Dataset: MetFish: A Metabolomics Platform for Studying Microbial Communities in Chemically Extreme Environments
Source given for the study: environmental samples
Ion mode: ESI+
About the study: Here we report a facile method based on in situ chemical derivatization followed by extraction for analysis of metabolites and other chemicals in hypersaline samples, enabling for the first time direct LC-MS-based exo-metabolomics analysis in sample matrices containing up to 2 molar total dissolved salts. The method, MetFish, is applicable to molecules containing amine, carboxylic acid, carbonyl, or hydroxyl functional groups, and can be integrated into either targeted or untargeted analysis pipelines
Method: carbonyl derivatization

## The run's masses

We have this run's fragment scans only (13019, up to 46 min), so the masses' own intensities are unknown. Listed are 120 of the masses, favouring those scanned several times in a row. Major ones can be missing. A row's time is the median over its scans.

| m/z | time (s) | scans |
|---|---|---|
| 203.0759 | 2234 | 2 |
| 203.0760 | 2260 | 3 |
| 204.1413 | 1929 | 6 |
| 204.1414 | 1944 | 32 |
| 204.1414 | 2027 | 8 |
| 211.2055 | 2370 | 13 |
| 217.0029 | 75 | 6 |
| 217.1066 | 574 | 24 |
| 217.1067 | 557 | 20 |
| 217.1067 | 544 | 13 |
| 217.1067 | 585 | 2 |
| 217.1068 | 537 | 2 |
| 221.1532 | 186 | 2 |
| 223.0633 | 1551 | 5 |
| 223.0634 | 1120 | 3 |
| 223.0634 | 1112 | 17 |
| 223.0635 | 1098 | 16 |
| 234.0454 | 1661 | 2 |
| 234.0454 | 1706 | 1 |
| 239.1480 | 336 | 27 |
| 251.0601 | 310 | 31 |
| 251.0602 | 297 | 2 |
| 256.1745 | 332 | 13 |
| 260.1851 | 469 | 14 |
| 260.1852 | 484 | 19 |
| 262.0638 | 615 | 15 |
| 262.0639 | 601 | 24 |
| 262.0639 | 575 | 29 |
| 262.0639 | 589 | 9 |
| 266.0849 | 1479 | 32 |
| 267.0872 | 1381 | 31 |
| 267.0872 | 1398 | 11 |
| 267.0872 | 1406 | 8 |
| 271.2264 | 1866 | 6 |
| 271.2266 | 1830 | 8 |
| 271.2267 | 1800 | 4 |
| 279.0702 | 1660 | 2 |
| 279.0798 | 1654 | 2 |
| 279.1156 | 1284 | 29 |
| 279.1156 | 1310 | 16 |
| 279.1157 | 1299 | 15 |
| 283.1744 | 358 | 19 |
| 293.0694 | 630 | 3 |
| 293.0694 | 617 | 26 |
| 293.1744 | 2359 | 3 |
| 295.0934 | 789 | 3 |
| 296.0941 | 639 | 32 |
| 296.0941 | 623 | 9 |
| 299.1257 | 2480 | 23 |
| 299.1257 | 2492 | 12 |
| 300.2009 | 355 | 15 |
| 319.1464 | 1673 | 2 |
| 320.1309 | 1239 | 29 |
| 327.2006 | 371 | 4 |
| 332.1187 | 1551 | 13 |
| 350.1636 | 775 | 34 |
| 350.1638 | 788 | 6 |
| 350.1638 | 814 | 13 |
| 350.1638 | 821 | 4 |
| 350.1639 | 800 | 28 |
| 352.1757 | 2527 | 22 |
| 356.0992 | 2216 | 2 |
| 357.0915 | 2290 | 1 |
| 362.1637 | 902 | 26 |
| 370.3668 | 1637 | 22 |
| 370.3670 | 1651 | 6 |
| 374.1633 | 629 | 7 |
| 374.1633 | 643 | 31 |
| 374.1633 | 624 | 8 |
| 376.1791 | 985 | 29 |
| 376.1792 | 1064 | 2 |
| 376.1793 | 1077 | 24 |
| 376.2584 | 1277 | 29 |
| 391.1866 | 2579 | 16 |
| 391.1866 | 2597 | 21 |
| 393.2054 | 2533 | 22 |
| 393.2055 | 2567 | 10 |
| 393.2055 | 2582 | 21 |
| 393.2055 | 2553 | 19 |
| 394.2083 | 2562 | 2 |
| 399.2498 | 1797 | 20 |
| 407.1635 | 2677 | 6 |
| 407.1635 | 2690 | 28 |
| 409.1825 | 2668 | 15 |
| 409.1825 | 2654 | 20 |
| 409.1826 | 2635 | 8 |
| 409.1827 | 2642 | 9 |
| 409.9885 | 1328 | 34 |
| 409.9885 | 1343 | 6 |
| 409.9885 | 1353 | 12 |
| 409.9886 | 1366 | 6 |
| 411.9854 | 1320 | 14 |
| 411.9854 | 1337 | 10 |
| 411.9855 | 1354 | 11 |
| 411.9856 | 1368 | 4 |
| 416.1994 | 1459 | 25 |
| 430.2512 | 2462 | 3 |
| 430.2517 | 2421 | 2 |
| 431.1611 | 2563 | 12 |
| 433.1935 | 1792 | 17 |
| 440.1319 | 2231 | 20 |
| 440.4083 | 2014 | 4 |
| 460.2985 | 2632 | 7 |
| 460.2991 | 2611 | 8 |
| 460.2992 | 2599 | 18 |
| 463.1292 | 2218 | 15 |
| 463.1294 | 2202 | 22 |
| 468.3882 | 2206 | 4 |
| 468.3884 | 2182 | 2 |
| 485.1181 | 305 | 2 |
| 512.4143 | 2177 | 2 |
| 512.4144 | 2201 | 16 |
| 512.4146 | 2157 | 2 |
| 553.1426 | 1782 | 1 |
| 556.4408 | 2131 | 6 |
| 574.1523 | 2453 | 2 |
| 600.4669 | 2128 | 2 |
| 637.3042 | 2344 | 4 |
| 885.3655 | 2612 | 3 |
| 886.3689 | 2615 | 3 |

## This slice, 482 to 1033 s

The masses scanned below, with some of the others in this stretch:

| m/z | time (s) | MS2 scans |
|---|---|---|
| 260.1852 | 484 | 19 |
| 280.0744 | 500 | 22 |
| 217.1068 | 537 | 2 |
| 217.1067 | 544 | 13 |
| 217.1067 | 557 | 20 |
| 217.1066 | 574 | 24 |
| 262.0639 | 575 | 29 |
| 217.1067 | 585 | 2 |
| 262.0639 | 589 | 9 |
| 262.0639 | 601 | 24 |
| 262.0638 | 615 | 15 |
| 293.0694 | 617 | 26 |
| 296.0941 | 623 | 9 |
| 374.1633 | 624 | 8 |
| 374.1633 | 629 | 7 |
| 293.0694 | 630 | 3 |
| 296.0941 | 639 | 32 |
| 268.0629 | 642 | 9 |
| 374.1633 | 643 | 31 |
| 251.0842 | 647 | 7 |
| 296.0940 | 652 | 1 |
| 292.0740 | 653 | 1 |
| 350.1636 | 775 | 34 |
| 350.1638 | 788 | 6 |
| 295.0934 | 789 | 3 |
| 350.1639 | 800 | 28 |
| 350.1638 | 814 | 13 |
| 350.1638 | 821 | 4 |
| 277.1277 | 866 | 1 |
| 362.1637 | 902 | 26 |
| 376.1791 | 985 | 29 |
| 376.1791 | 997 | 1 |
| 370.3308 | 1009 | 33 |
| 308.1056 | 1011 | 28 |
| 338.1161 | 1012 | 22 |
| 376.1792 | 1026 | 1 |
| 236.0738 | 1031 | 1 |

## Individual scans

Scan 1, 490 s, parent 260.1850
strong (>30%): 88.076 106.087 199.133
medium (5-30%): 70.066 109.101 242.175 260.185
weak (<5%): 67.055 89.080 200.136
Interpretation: Assigned product ions: 242.175 C13H24NO3+, 199.133 C11H19O3+, 106.087 C4H12NO2+, 88.076 C4H10NO+. The ion is C13H26NO4+. Estimated probability 1.00.

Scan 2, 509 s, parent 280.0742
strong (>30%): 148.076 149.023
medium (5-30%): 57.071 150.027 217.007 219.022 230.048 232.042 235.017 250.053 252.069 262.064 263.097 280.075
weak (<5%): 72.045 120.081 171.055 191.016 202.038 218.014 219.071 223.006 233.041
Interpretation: Fragments: 235.017 C10H7N2O3S+, 219.022 C10H7N2O2S+, 149.023 C8H5O3+, 148.076 C9H10NO+, 57.071 C4H9+. Ion formula probably C12H14N3O3S+. Estimated probability 0.52.

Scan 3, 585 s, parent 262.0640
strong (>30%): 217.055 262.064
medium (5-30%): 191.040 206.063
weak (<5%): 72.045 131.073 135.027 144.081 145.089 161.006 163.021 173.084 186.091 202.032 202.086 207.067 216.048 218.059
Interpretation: Ion C12H12N3O2S+; neutral C12H11N3O2S, RDBE 9; structure open.

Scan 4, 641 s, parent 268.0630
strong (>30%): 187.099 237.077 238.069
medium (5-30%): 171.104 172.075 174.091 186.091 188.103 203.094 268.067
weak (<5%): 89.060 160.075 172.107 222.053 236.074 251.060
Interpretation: Peaks explained: 186.091 C12H12NO+, 174.091 C11H12NO+, 172.075 C11H10NO+. Ion C12H14NO4S+, likely [M+H]+ of C12H13NO4S; structure open. Estimated probability 0.94.

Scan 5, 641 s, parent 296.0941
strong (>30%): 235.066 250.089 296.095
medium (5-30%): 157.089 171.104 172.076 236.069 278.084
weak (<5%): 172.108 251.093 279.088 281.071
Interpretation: Ion C14H18NO4S+, likely [M+H]+ of C14H17NO4S; structure open. Estimated probability 0.78.
Possible structures for C14H17NO4S [M+H]+ (probability):
CN(C)c1cccc2c(S(=O)(=O)CC(O)O)cccc12 (in silico) 0.11
not listed 0.89

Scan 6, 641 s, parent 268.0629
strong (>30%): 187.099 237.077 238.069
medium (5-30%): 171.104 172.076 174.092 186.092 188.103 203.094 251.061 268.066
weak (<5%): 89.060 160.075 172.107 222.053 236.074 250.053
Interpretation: Ion C12H14NO4S+, likely [M+H]+ of C12H13NO4S; structure open. Estimated probability 0.94.

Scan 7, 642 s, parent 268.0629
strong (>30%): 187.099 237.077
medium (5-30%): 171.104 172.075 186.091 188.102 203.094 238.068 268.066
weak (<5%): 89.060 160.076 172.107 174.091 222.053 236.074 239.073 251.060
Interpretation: Ion C12H14NO4S+, likely [M+H]+ of C12H13NO4S; structure open. Estimated probability 0.94.

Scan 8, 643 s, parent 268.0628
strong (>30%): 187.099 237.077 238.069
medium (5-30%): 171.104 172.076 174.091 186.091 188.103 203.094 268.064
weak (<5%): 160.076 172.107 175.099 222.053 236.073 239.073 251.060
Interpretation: Fragment formulas: 186.091 C12H12NO+, 174.091 C11H12NO+, 172.076 C11H10NO+. Ion C12H14NO4S+, likely [M+H]+ of C12H13NO4S; structure open. Estimated probability 0.94. Likely class: Naphthalenes.

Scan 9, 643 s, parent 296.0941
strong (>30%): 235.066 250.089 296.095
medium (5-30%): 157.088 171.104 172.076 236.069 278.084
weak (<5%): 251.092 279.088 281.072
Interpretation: Ion C14H18NO4S+, likely [M+H]+ of C14H17NO4S; structure open. Estimated probability 0.78.
Possible structures for C14H17NO4S [M+H]+ (probability):
CN(C)c1cccc2c(S(=O)(=O)CC(O)O)cccc12 (in silico) 0.11
not listed 0.89

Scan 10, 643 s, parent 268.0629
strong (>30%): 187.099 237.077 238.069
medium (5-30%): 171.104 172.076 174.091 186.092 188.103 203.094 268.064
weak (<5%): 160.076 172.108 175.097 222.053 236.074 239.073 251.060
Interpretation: Ion C12H14NO4S+, likely [M+H]+ of C12H13NO4S; structure open. Estimated probability 0.94.

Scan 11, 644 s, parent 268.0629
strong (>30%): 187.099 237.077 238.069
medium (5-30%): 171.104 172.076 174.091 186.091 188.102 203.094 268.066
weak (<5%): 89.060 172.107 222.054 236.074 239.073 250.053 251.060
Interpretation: Peaks explained: 186.091 C12H12NO+, 174.091 C11H12NO+, 172.076 C11H10NO+. Ion C12H14NO4S+, likely [M+H]+ of C12H13NO4S; structure open. Estimated probability 0.94.

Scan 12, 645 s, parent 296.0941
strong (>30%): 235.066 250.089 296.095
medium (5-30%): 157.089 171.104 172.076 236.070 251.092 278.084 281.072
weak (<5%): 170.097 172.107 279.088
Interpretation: Ion C14H18NO4S+, likely [M+H]+ of C14H17NO4S; structure open. Estimated probability 0.78.
Possible structures for C14H17NO4S [M+H]+ (probability):
CN(C)c1cccc2c(S(=O)(=O)CC(O)O)cccc12 (in silico) 0.11
not listed 0.89

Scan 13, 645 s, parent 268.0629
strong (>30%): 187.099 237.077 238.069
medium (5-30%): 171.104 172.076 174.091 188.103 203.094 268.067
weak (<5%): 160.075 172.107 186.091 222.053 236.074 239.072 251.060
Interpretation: Peaks explained: 186.091 C12H12NO+, 174.091 C11H12NO+, 172.076 C11H10NO+. Ion C12H14NO4S+, likely [M+H]+ of C12H13NO4S; structure open. Estimated probability 0.94.

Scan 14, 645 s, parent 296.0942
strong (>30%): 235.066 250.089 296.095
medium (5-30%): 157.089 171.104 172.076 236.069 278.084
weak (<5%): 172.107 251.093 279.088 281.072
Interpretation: Ion C14H18NO4S+, likely [M+H]+ of C14H17NO4S; structure open. Estimated probability 0.78.
Possible structures for C14H17NO4S [M+H]+ (probability):
CN(C)c1cccc2c(S(=O)(=O)CC(O)O)cccc12 (in silico) 0.11
not listed 0.89

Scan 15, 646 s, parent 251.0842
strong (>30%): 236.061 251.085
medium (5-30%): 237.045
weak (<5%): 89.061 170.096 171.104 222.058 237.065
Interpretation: [M+H]+ of C12H14N2O2S: Dansylamide, CN(C)c1cccc2c(S(N)(=O)=O)cccc12, or an isomer much like it. Estimated probability 0.97.
Possible structures for C12H14N2O2S [M+H]+ (probability):
Dansylamide, CN(C)c1cccc2c(S(N)(=O)=O)cccc12 0.37
not listed 0.63

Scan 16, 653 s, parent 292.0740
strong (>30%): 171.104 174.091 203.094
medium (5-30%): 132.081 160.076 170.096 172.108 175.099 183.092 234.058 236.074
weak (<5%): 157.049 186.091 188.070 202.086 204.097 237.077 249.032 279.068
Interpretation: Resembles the [M+H]+ spectrum of a known compound (Cc1noc(NS(=O)(=O)c2cccc3c(N(C)C)cccc23)c1C, m/z 346.1220); the precursor differs by -C4H6. Formula C13H13N3O3S, [M+H]+. Treat the relationship as a lead only.

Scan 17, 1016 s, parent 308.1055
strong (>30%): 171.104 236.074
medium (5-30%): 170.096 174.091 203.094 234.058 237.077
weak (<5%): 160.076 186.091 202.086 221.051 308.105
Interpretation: Ion C14H18N3O3S+, likely [M+H]+ of C14H17N3O3S; structure open. Estimated probability 0.75.
Possible structures for C14H17N3O3S [M+H]+ (probability):
CC(=O)NNS(=O)(=O)c1cccc2c(N(C)C)cccc12 (in silico) 0.13
CN(C)c1cccc2c(S(=O)(=O)NCC(N)=O)cccc12 0.04
not listed 0.83

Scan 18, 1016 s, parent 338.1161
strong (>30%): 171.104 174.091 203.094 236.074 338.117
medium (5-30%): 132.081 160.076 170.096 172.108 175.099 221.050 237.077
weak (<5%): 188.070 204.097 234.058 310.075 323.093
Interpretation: Fragments: 236.074 C12H14NO2S+, 174.091 C11H12NO+, 170.096 C12H12N+, 160.076 C10H10NO+. Ion C15H20N3O4S+, likely [M+H]+ of C15H19N3O4S; structure open. Estimated probability 0.93.
Possible structures for C15H19N3O4S [M+H]+ (probability):
DansylAla, CN(C)c1cccc2c(S(=O)(=O)NCC(N)C(=O)O)cccc12 0.15
CCOC(=O)NNS(=O)(=O)c1cccc2c(N(C)C)cccc12 (in silico) 0.13
CC(NNS(=O)(=O)c1cccc2c(N(C)C)cccc12)C(=O)O 0.03
not listed 0.69

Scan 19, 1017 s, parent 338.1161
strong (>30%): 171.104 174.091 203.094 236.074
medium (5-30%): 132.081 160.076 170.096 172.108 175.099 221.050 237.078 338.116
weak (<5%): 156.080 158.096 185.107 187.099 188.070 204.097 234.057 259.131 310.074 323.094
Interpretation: Ion C15H20N3O4S+, likely [M+H]+ of C15H19N3O4S; structure open. Estimated probability 0.93.
Possible structures for C15H19N3O4S [M+H]+ (probability):
DansylAla, CN(C)c1cccc2c(S(=O)(=O)NCC(N)C(=O)O)cccc12 0.15
CCOC(=O)NNS(=O)(=O)c1cccc2c(N(C)C)cccc12 (in silico) 0.13
CC(NNS(=O)(=O)c1cccc2c(N(C)C)cccc12)C(=O)O 0.03
not listed 0.69

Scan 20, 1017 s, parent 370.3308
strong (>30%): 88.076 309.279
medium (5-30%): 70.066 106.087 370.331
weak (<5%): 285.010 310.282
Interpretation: Level 3: C22H43NO3 | [M+H]+ | FA 18:1 amide of diethanolamine or isomer.

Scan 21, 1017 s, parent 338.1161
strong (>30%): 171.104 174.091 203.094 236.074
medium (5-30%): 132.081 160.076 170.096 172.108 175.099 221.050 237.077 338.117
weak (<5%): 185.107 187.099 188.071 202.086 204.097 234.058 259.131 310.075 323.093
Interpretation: Ion C15H20N3O4S+, likely [M+H]+ of C15H19N3O4S; structure open. Estimated probability 0.93.
Possible structures for C15H19N3O4S [M+H]+ (probability):
DansylAla, CN(C)c1cccc2c(S(=O)(=O)NCC(N)C(=O)O)cccc12 0.15
CCOC(=O)NNS(=O)(=O)c1cccc2c(N(C)C)cccc12 (in silico) 0.13
CC(NNS(=O)(=O)c1cccc2c(N(C)C)cccc12)C(=O)O 0.03
not listed 0.69

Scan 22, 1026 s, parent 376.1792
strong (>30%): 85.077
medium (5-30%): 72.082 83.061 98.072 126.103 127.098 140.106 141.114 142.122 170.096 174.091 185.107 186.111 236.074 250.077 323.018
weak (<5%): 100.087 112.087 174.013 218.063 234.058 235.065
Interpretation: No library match. Formula: undetermined. Low-mass fragments fit 170.096 C12H12N+, 127.098 C5H11N4+, 98.072 C4H8N3+, 85.077 C4H9N2+, 83.061 C4H7N2+.

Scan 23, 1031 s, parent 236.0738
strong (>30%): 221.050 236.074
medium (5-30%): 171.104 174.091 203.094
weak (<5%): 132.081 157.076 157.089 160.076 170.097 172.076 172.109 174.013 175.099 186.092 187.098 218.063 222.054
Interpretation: [M+H]+ of C12H13NO2S; best candidate, uncertain: 5-(dimethylamino)naphthalene-1-sulfinic acid, CN(C)c1cccc2c(S(=O)O)cccc12. Estimated probability 0.54.
Possible structures for C12H13NO2S [M+H]+ (probability):
5-(dimethylamino)naphthalene-1-sulfinic acid, CN(C)c1cccc2c(S(=O)O)cccc12 0.54
not listed 0.46

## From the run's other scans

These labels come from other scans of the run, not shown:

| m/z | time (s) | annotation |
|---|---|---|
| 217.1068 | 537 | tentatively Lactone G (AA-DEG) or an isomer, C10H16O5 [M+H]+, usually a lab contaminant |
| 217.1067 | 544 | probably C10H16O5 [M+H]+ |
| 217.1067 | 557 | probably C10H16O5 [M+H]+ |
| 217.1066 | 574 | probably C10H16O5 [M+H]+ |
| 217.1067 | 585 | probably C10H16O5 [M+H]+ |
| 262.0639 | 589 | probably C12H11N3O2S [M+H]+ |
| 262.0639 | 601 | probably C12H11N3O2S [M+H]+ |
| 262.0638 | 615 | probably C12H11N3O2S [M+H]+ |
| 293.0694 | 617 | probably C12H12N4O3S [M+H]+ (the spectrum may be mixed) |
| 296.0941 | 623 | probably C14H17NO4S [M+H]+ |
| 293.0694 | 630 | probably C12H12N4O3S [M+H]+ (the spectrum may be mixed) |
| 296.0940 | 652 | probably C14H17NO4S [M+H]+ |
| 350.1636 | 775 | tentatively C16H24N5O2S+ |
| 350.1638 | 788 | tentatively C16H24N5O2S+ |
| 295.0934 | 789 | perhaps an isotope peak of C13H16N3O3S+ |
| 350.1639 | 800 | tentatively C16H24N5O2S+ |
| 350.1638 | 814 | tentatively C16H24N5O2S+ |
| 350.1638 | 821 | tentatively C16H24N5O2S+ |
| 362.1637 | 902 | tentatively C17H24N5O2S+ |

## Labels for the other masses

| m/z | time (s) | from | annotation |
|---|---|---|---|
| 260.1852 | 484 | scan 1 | C13H26NO4+ |
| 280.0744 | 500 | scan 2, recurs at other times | tentatively C12H14N3O3S+ (perhaps background, or a peak's tail) |
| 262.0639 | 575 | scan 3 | C12H12N3O2S+ |
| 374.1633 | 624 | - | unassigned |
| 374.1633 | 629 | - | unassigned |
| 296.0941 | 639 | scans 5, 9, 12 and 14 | probably C14H17NO4S [M+H]+ |
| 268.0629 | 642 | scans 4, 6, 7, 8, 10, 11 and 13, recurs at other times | probably C12H13NO4S [M+H]+ (perhaps background, or a peak's tail) |
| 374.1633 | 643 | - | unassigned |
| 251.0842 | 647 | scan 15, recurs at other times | Dansylamide or an isomer, C12H14N2O2S [M+H]+ (perhaps background, or a peak's tail) |
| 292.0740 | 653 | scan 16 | probably C13H13N3O3S [M+H]+ |
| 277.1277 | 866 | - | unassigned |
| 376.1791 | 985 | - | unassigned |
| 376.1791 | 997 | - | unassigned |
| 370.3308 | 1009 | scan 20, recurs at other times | tentatively FA 18:1 amide of diethanolamine or an isomer, C22H43NO3 [M+H]+, usually a lab contaminant (perhaps background, or a peak's tail) |
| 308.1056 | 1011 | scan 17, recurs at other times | probably C14H17N3O3S [M+H]+ (perhaps background, or a peak's tail) |
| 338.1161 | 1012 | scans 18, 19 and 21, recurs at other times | probably C15H19N3O4S [M+H]+ (perhaps background, or a peak's tail) |
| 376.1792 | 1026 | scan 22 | unassigned |
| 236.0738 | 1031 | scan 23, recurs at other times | tentatively 5-(dimethylamino)naphthalene-1-sulfinic acid, C12H13NO2S [M+H]+ (perhaps background, or a peak's tail) |